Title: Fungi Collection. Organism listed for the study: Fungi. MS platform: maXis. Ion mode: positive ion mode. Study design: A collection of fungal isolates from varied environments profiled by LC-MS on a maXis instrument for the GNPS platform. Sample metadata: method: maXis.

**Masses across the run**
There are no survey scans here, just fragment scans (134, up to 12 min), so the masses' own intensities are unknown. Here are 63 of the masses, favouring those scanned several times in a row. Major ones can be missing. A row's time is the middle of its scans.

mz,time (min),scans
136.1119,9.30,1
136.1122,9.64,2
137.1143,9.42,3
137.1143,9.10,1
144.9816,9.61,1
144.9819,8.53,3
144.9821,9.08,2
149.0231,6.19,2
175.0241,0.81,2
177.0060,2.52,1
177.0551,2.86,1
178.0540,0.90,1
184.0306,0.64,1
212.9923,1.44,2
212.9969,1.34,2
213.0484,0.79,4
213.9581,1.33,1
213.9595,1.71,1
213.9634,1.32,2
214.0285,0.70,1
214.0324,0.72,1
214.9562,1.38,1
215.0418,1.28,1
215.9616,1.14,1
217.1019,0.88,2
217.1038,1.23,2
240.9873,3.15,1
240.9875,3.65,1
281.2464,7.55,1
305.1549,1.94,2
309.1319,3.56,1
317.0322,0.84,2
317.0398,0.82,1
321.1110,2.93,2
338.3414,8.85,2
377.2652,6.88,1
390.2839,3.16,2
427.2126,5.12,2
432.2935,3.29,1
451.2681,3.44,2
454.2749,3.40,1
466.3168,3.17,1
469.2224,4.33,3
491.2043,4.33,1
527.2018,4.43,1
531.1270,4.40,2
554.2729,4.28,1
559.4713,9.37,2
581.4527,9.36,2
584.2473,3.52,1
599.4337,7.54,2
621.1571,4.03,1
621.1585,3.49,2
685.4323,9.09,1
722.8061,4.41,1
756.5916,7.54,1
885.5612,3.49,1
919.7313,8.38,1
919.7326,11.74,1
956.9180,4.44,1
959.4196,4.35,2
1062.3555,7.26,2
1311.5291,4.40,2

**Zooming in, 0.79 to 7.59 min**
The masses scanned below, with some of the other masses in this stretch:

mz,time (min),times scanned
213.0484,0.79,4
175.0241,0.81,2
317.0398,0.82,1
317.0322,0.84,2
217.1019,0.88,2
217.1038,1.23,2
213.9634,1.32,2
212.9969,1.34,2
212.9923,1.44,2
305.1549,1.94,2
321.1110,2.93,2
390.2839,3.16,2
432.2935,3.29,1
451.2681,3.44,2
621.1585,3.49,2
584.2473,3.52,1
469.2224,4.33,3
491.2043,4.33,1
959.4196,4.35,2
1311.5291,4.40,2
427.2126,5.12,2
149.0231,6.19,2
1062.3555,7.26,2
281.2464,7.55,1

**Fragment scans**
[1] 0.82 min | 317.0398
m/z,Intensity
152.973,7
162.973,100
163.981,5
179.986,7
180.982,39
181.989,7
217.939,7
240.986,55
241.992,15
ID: Reads as inorganic or metal-containing ion. (p = 0.80)

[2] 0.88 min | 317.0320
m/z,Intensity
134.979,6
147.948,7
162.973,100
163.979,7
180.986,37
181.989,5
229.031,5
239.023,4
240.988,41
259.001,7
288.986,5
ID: Reads as inorganic or metal-containing ion. (p = 0.80)

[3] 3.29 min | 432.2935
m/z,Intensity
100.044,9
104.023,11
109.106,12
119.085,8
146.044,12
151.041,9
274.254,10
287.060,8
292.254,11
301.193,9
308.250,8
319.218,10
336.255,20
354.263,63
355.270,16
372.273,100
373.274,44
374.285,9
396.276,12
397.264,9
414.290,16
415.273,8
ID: Tentative composition C22H42NO7+. (p = 0.57).
Peak assignments: 396.276 C22H38NO5+; 372.273 C20H38NO5+; 354.263 C20H36NO4+; 336.255 C20H34NO3+; 274.254 C19H32N+; 146.044 C5H8NO4+; 119.085 C9H11+

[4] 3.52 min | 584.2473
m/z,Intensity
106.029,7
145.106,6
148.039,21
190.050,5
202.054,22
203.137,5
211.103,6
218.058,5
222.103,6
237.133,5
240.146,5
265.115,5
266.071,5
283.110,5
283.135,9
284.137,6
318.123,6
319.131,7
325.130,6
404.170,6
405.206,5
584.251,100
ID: Tentatively Pyripyropene A, CC(=O)OCC1(C)C(OC(C)=O)CCC2(C)C1CC(OC(C)=O)C1(C)Oc3cc(-c4cccnc4)oc(=O)c3C(O)C21 (C31H37NO10, [M+H]+). (p = 0.56).
Peak assignments: 584.251 C31H38NO10+ (precursor); 405.206 C26H29O4+; 404.170 C21H26NO7+; 325.130 C16H21O7+; 319.131 C21H19O3+; 283.110 C21H15O+; 240.146 C9H22NO6+; 237.133 C10H21O6+; 218.058 C15H8NO+; 202.054 C4H12NO8+; 190.050 C10H8NO3+; 148.039 C8H6NO2+; 106.029 C6H4NO+
Possible structures for C31H37NO10 [M+H]+ (probability): 56% Pyripyropene A, CC(=O)OCC1(C)C(OC(C)=O)CCC2(C)C1CC(OC(C)=O)C1(C)Oc3cc(-c4cccnc4)oc(=O)c3C(O)C21; 8% CC(=O)OCC1(C)C(OC(C)=O)CCC2(C)C1CC(OC(C)=O)C1(C)Oc3cc(-c4ccccn4)oc(=O)c3C(O)C21; 36% something else

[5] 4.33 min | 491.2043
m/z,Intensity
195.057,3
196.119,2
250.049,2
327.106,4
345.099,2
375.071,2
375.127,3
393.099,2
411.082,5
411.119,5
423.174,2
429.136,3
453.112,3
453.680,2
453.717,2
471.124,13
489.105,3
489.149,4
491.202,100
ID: Ion C28H28N4NaO3+, likely [M+Na]+ of C28H28N4O3; structure open. Another ion of the same compound would help confirm this. (p = 0.79).
Peak assignments: 491.202 C28H28N4NaO3+ (precursor); 423.174 C24H24N4NaO2+; 393.099 C21H14N4NaO3+; 375.071 C22H12N2NaO3+; 195.057 C12H7N2O+

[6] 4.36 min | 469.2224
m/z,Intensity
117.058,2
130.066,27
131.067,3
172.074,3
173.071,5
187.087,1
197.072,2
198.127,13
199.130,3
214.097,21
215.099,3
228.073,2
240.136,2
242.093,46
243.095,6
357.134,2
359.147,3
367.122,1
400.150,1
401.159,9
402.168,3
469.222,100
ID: Elutes with scan 5, and together they fit one molecule, C28H28N4O3, as [M+Na]+ there and [M+H]+ here. That would make the ion C28H29N4O3+.
Peak assignments: 469.222 C28H29N4O3+ (precursor); 401.159 C23H21N4O3+; 359.147 C21H19N4O2+; 357.134 C21H17N4O2+; 242.093 C13H12N3O2+; 214.097 C12H12N3O+; 198.127 C14H16N+; 173.071 C10H9N2O+; 172.074 C11H10NO+; 130.066 C9H8N+
Possible structures for C28H28N4O3 [M+H]+ (probability): 49% 5-N-Acetylardeemin, C=CC(C)(C)C12CC3c4nc5ccccc5c(=O)n4C(C)C(=O)N3C1N(C(C)=O)c1ccccc12; 51% something else

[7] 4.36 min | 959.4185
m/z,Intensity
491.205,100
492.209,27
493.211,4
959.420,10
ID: Comes out with scan 5, and the two masses fit one molecule, C28H28N4O3, as [M+Na]+ there and [2M+Na]+ here. So this ion is probably C56H56N8NaO6+.

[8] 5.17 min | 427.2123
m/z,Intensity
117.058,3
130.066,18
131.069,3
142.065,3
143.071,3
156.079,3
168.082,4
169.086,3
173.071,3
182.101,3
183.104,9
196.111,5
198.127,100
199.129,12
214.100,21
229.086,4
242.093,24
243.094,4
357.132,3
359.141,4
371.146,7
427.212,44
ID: Candidate ion formulas, none certain: C26H27N4O2+, score 0.10. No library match.

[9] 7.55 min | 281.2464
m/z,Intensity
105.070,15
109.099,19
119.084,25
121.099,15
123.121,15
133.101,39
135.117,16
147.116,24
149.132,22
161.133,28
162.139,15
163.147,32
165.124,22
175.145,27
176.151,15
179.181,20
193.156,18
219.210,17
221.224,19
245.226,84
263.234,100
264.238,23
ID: Ion C18H33O2+, likely [M+H]+ of C18H32O2; structure open. (p = 0.99).
Peak assignments: 263.234 C18H31O+; 245.226 C18H29+; 221.224 C16H29+; 219.210 C16H27+; 179.181 C13H23+; 163.147 C12H19+; 149.132 C11H17+; 147.116 C11H15+; 135.117 C10H15+; 133.101 C10H13+; 121.099 C9H13+; 119.084 C9H11+; 109.099 C8H13+; 105.070 C8H9+

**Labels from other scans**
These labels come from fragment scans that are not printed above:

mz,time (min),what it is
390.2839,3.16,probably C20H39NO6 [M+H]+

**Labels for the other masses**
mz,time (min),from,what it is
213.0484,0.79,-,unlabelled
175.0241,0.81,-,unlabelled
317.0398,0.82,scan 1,probably an inorganic or metal-containing ion
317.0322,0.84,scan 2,probably an inorganic or metal-containing ion
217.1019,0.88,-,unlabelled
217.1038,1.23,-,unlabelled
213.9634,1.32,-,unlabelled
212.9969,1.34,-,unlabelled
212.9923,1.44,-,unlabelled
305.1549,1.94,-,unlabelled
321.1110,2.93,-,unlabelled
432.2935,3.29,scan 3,tentatively C22H42NO7+
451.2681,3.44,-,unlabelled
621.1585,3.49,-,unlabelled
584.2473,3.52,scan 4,"tentatively Pyripyropene A, C31H37NO10 [M+H]+"
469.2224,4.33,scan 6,probably C28H28N4O3 [M+H]+
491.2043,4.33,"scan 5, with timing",probably [M+Na]+ of the molecule that gives 469.2224 (C28H28N4O3)
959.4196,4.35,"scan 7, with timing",probably [2M+Na]+ of the molecule that gives 469.2224 (C28H28N4O3)
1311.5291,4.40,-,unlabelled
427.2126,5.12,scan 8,unlabelled
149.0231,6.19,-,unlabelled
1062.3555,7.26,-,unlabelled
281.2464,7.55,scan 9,probably C18H32O2 [M+H]+

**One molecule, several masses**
- At 4.33 min, 3 masses probably come from one molecule, C28H28N4O3: 469.2224 [M+H]+, 491.2043 [M+Na]+ and 959.4196 [2M+Na]+.